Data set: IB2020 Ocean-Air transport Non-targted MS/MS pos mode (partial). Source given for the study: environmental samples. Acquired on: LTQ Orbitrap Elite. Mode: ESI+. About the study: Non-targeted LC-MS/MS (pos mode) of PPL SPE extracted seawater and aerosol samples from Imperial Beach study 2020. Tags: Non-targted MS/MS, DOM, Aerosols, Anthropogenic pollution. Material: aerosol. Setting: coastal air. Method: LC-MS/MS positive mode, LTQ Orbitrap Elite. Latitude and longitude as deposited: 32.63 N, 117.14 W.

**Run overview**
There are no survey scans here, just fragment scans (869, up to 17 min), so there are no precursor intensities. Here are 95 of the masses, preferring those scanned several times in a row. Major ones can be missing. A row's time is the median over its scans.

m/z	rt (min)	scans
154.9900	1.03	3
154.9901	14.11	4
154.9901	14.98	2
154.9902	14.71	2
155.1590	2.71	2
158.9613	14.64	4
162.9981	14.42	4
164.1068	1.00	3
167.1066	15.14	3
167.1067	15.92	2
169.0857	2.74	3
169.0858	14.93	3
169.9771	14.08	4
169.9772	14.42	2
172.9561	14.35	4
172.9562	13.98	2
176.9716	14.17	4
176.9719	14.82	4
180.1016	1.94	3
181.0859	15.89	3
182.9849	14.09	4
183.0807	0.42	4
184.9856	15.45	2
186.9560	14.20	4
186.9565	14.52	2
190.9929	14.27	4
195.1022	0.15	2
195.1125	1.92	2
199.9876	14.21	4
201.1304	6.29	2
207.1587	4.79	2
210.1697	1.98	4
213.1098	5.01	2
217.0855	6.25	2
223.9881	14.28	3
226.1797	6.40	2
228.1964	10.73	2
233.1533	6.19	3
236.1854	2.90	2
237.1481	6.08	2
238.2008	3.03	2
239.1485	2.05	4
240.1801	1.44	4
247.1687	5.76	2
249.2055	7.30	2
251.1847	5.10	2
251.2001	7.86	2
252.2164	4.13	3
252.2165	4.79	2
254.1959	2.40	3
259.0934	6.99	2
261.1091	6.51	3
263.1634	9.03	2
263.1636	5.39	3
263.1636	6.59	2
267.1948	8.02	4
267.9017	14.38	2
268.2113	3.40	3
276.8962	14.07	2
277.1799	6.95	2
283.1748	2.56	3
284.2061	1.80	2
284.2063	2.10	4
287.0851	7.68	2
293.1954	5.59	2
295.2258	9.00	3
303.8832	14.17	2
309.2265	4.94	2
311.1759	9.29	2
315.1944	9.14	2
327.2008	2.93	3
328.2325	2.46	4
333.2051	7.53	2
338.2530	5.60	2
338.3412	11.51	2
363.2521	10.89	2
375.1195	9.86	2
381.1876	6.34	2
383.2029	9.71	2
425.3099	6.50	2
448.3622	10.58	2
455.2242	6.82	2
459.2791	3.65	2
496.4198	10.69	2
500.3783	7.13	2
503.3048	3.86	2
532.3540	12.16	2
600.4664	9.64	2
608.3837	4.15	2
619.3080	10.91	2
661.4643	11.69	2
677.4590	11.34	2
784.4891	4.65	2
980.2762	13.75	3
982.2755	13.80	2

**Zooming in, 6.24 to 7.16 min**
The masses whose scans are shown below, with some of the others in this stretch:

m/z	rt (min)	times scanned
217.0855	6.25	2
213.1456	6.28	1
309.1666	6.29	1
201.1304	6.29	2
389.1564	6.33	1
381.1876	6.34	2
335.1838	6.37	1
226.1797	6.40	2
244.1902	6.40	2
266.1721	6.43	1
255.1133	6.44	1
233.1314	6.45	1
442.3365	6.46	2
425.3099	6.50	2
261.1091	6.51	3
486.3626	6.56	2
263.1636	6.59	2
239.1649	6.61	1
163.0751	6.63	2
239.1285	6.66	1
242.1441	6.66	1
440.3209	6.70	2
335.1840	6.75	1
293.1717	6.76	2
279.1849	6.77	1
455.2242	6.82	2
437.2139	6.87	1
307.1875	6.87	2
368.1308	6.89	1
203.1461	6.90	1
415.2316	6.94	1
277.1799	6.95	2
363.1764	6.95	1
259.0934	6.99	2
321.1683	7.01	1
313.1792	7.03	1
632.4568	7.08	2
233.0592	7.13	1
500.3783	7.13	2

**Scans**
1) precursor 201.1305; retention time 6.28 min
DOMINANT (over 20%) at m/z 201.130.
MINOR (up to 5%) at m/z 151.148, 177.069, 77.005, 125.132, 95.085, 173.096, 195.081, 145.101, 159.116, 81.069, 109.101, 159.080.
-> Best ion formula, uncertain: C11H21OS+. The call may need more than this one scan. (p = 0.79).
Assigned peaks: 201.130 C11H21OS+ precursor; 151.148 C11H19+; 125.132 C9H17+; 109.101 C8H13+; 95.085 C7H11+; 81.069 C6H9+; 77.005 C2H5OS+

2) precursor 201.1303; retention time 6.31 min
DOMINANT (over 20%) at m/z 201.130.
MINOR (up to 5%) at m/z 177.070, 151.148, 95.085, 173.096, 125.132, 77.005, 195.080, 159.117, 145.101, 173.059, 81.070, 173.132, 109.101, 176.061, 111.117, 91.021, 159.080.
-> Best ion formula, uncertain: C11H21OS+. The call may need more than this one scan. (p = 0.79).
Assigned peaks: 201.130 C11H21OS+ precursor; 151.148 C11H19+; 125.132 C9H17+; 111.117 C8H15+; 109.101 C8H13+; 95.085 C7H11+; 91.021 C3H7OS+; 81.070 C6H9+; 77.005 C2H5OS+

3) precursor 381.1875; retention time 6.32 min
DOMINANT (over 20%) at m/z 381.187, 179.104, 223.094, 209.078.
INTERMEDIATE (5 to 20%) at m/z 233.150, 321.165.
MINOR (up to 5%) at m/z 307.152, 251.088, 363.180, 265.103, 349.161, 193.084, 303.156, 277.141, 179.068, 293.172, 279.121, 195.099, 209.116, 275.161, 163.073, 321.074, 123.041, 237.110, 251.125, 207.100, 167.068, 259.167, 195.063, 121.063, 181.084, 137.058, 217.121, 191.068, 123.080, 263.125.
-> C18H30NaO7+; most likely C18H30O7 as [M+Na]+. No structure assigned. (p = 0.96).
Assigned peaks: 381.187 C18H30NaO7+ precursor; 349.161 C17H26NaO6+; 321.165 C16H26NaO5+; 303.156 C16H24NaO4+; 293.172 C15H26NaO4+; 279.121 C15H19O5+; 275.161 C15H24NaO3+; 265.103 C12H18NaO5+; 251.125 C12H20NaO4+; 251.088 C11H16NaO5+; 237.110 C11H18NaO4+; 233.150 C13H22NaO2+; 223.094 C10H16NaO4+; 209.116 C12H17O3+; 209.078 C9H14NaO4+; 195.099 C9H16NaO3+; 193.084 C9H14NaO3+; 179.104 C9H16NaO2+; 179.068 C8H12NaO3+; 167.068 C7H12NaO3+; 163.073 C8H12NaO2+; 123.041 C5H8NaO2+; 121.063 C6H10NaO+

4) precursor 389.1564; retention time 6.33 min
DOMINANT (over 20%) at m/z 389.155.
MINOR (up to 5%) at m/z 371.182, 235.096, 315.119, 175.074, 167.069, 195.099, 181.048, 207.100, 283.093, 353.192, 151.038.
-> Best ion formula, uncertain: C19H26NaO7+. (p = 0.72).
Assigned peaks: 389.155 C19H26NaO7+ precursor; 315.119 C16H20NaO5+; 283.093 C15H16NaO4+; 235.096 C13H15O4+; 207.100 C12H15O3+; 195.099 C9H16NaO3+; 175.074 C11H11O2+; 151.038 C8H7O3+

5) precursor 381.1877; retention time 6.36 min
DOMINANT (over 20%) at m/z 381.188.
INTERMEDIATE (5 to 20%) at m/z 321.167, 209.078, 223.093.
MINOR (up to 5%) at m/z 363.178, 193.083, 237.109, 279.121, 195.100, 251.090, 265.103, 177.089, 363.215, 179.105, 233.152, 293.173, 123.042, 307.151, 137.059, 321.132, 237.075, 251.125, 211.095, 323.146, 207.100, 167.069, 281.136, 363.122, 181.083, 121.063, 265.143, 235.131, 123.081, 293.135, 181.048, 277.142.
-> C18H30NaO7+; most likely C18H30O7 as [M+Na]+. No structure assigned. A better scan would help confirm this. (p = 0.92).
Assigned peaks: 381.188 C18H30NaO7+ precursor; 323.146 C15H24NaO6+; 321.167 C16H26NaO5+; 307.151 C15H24NaO5+; 293.135 C14H22NaO5+; 277.142 C16H21O4+; 265.143 C15H21O4+; 265.103 C12H18NaO5+; 251.125 C12H20NaO4+; 237.109 C11H18NaO4+; 235.131 C14H19O3+; 223.093 C10H16NaO4+; 211.095 C11H15O4+; 209.078 C9H14NaO4+; 195.100 C11H15O3+; 193.083 C9H14NaO3+; 181.083 C8H14NaO3+; 181.048 C9H9O4+; 179.105 C9H16NaO2+; 137.059 C8H9O2+; 123.081 C8H11O+; 123.042 C5H8NaO2+; 121.063 C8H9O+

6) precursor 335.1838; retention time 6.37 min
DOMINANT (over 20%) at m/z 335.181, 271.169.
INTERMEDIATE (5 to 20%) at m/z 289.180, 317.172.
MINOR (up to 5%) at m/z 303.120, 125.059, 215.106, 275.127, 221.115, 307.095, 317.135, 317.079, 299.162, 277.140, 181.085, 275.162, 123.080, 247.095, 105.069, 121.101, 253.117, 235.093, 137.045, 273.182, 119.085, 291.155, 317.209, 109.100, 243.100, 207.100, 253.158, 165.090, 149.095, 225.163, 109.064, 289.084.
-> Losses from the precursor: H2O to 317.172, CH2O2 + H2O to 271.169. Tentative formulas, best first: C19H27O5+ 0.80. Assuming C19H27O5+: fragments: 289.180 C18H25O3+, 275.127 C16H19O4+, 271.169 C18H23O2+, 215.106 C14H15O2+, 181.085 C10H13O3+, 125.059 C7H9O2+. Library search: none.

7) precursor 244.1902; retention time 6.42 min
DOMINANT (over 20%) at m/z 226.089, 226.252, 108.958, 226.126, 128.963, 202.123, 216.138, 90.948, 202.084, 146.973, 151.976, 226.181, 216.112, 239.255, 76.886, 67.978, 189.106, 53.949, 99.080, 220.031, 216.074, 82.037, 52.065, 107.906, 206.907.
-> Best ion formula, uncertain: C13H26NO3+.

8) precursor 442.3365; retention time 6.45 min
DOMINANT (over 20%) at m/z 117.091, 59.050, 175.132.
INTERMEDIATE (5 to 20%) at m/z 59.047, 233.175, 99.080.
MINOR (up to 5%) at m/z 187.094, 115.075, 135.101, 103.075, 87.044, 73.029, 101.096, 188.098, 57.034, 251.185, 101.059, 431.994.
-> [M+NH4]+ of C21H44O8: PPG (7), CC(O)COC(C)COC(C)COC(C)COC(C)COC(C)COC(C)CO, or an isomer much like it. (p = 0.90).
Candidates for C21H44O8 [M+NH4]+, with the chance of each: 50% PPG (7), CC(O)COC(C)COC(C)COC(C)COC(C)COC(C)COC(C)CO; 6% CC(O)COCC(C)OCC(C)OCC(C)OCC(C)OCC(C)OCC(C)O; 44% none of these
Assigned peaks: 233.175 C12H25O4+; 175.132 C9H19O3+; 117.091 C6H13O2+; 115.075 C6H11O2+; 99.080 C6H11O+; 59.050 C3H7O+

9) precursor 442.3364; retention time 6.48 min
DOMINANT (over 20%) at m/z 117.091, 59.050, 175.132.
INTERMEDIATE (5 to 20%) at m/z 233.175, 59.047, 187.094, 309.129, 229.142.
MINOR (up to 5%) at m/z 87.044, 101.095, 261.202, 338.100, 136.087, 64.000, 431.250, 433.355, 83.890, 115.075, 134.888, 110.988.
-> Likely PPG (7), CC(O)COC(C)COC(C)COC(C)COC(C)COC(C)COC(C)CO or a close isomer (C21H44O8, [M+NH4]+). (p = 0.89).
Candidates for C21H44O8 [M+NH4]+, with the chance of each: 49% PPG (7), CC(O)COC(C)COC(C)COC(C)COC(C)COC(C)COC(C)CO; 6% CC(O)COCC(C)OCC(C)OCC(C)OCC(C)OCC(C)OCC(C)O; 45% none of these
Assigned peaks: 233.175 C12H25O4+; 229.142 C12H21O4+; 175.132 C9H19O3+; 117.091 C6H13O2+; 87.044 C4H7O2+; 59.050 C3H7O+

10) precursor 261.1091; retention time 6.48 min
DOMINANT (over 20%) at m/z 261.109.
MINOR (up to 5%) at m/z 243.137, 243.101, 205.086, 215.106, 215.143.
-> Best ion formula, uncertain: C13H18NaO4+. A better scan would help confirm this.

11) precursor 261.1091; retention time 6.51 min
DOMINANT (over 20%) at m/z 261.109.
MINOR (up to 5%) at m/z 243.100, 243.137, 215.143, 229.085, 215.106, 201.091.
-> Best ion formula, uncertain: C13H18NaO4+. A better scan would help confirm this.

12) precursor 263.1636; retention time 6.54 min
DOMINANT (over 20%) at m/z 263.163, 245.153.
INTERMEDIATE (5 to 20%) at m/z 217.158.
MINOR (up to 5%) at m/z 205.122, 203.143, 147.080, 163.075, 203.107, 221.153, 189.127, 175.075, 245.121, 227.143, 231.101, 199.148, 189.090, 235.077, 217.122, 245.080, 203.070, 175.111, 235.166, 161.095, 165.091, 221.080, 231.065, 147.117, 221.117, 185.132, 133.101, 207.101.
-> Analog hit: Carnosic acid | CC(C)c1cc2c(c(O)c1O)C1(C(=O)O)CCCC(C)(C)C1CC2 | [M+H]+ | delta -70.0419 | -C4H6O. Likely C16H22O3, observed as [M+H]+. The formula is firmer than the structure.
Assigned peaks: 263.163 C16H23O3+ precursor; 245.153 C16H21O2+; 217.158 C15H21O+; 217.122 C14H17O2+; 205.122 C13H17O2+; 199.148 C15H19+; 175.111 C12H15O+; 175.075 C11H11O2+; 165.091 C10H13O2+; 163.075 C10H11O2+; 161.095 C11H13O+; 147.080 C10H11O+

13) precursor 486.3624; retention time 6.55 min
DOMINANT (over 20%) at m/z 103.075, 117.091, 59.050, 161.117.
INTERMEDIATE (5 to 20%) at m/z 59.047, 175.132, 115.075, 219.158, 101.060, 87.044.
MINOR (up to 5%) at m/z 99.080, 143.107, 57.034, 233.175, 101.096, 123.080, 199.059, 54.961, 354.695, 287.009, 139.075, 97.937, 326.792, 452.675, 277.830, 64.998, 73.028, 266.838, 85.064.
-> C23H52NO9+; most likely C23H48O9 as [M+NH4]+. No structure assigned. (p = 0.99).
Assigned peaks: 219.158 C11H23O4+; 175.132 C9H19O3+; 161.117 C8H17O3+; 117.091 C6H13O2+; 115.075 C6H11O2+; 103.075 C5H11O2+; 101.060 C5H9O2+; 99.080 C6H11O+; 87.044 C4H7O2+; 59.050 C3H7O+

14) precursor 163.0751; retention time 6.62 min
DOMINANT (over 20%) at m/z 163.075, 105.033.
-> C10H11O2+; most likely C10H10O2 as [M+H]+. No structure assigned. (p = 0.90).
Candidates for C10H10O2 [M+H]+, with the chance of each: 34% Allyl benzoate, C=CCOC(=O)c1ccccc1; 9% Benzoylacetone, CC(=O)CC(=O)c1ccccc1; 57% none of these
Assigned peaks: 163.075 C10H11O2+ precursor; 105.033 C7H5O+

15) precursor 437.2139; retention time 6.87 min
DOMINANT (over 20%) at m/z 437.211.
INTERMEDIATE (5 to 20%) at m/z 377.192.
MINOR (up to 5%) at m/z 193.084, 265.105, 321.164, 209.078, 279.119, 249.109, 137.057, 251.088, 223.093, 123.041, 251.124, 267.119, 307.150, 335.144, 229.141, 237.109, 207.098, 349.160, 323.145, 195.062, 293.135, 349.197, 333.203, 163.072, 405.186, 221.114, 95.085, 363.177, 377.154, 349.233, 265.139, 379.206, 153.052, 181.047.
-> Best ion formula, uncertain: C21H34NaO8+. (p = 0.74).
Assigned peaks: 437.211 C21H34NaO8+ precursor; 405.186 C20H30NaO7+; 377.192 C19H30NaO6+; 363.177 C18H28NaO6+; 349.233 C19H34NaO4+; 349.197 C18H30NaO5+; 349.160 C17H26NaO6+; 333.203 C18H30NaO4+; 323.145 C15H24NaO6+; 307.150 C15H24NaO5+; 293.135 C14H22NaO5+; 279.119 C13H20NaO5+; 267.119 C12H20NaO5+; 251.124 C12H20NaO4+; 251.088 C11H16NaO5+; 249.109 C12H18NaO4+; 237.109 C11H18NaO4+; 229.141 C10H22NaO4+; 223.093 C10H16NaO4+; 221.114 C11H18NaO3+; 209.078 C9H14NaO4+; 207.098 C10H16NaO3+; 195.062 C8H12NaO4+; 193.084 C9H14NaO3+; 181.047 C7H10NaO4+; 163.072 C8H12NaO2+; 153.052 C6H10NaO3+; 137.057 C6H10NaO2+; 123.041 C5H8NaO2+; 95.085 C7H11+

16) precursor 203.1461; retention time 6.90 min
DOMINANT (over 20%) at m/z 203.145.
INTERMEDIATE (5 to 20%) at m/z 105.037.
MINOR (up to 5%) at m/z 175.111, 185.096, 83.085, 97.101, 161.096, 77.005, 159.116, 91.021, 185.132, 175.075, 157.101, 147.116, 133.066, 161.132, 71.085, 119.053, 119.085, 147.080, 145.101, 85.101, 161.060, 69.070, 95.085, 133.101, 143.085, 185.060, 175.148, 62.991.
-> Best ion formula, uncertain: C11H23OS+. The call may need more than this one scan.

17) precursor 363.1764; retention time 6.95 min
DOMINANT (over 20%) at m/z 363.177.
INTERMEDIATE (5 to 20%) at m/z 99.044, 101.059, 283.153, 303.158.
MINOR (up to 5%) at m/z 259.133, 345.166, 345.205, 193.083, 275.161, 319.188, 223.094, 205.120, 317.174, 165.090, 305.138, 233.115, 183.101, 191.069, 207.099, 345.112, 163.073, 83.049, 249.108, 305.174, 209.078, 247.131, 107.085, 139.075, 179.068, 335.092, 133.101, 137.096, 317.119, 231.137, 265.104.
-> Losses from the precursor: H2O to 345.166. By mass alone: 139.075 C8H11O2+, 137.096 C9H13O+, 133.101 C10H13+, 107.085 C8H11+, 101.059 C5H9O2+, 99.044 C5H7O2+, 83.049 C5H7O+. Tentative formulas, best first: C18H28NaO6+ 0.29. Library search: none.

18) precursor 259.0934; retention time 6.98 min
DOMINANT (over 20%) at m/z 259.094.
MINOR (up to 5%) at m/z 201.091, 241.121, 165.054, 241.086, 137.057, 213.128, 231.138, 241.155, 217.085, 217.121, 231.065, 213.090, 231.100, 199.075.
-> Best ion formula, uncertain: C13H16NaO4+.

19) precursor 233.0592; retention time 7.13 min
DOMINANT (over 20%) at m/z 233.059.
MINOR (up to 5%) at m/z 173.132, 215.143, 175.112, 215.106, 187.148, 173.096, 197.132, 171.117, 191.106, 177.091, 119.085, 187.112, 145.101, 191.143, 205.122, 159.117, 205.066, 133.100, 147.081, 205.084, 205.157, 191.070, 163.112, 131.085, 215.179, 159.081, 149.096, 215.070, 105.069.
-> By mass alone: 119.085 C9H11+. Formula: undetermined. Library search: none.

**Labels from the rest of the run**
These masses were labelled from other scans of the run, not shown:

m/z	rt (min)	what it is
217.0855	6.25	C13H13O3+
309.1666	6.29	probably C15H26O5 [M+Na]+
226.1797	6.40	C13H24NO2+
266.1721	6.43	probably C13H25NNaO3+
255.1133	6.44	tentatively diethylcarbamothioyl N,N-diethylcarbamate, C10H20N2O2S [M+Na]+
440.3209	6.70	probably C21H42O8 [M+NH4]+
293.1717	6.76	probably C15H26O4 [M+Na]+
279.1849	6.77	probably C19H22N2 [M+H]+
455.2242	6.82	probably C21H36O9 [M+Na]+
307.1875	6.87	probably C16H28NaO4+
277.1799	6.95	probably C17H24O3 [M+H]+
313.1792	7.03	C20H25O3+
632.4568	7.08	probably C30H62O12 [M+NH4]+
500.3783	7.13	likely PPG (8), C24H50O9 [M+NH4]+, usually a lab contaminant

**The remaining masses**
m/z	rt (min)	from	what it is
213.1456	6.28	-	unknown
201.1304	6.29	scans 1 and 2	tentatively C11H21OS+
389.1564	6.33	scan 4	tentatively C19H26NaO7+
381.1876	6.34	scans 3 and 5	probably C18H30O7 [M+Na]+
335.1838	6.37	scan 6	unknown
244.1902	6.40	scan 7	tentatively C13H26NO3+
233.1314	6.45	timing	probably [M+H]+ of the molecule that gives 255.1133 (tentatively diethylcarbamothioyl N,N-diethylcarbamate)
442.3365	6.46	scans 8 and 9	PPG (7) or an isomer, C21H44O8 [M+NH4]+, usually a lab contaminant
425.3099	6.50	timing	probably [M+H]+ of the molecule that gives 442.3365 (PPG (7) or an isomer), usually a lab contaminant
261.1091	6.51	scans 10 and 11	tentatively C13H18NaO4+
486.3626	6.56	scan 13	probably C23H48O9 [M+NH4]+
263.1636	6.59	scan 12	probably C16H22O3 [M+H]+
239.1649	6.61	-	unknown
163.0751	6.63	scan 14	probably C10H10O2 [M+H]+
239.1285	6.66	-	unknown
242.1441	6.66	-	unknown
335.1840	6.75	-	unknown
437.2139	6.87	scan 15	tentatively C21H34NaO8+
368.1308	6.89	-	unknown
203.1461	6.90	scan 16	tentatively C11H23OS+
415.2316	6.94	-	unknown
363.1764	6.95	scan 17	unknown
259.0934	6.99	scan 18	tentatively C13H16NaO4+
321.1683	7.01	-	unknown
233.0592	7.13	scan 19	unknown

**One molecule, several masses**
- At 6.44 min, 2 masses probably come from one molecule, tentatively diethylcarbamothioyl N,N-diethylcarbamate (C10H20N2O2S): 255.1133 [M+Na]+ and 233.1314 [M+H]+.
- At 6.46 min, 2 masses probably come from one molecule, PPG (7) or an isomer (C21H44O8), usually a lab contaminant: 442.3365 [M+NH4]+ and 425.3099 [M+H]+.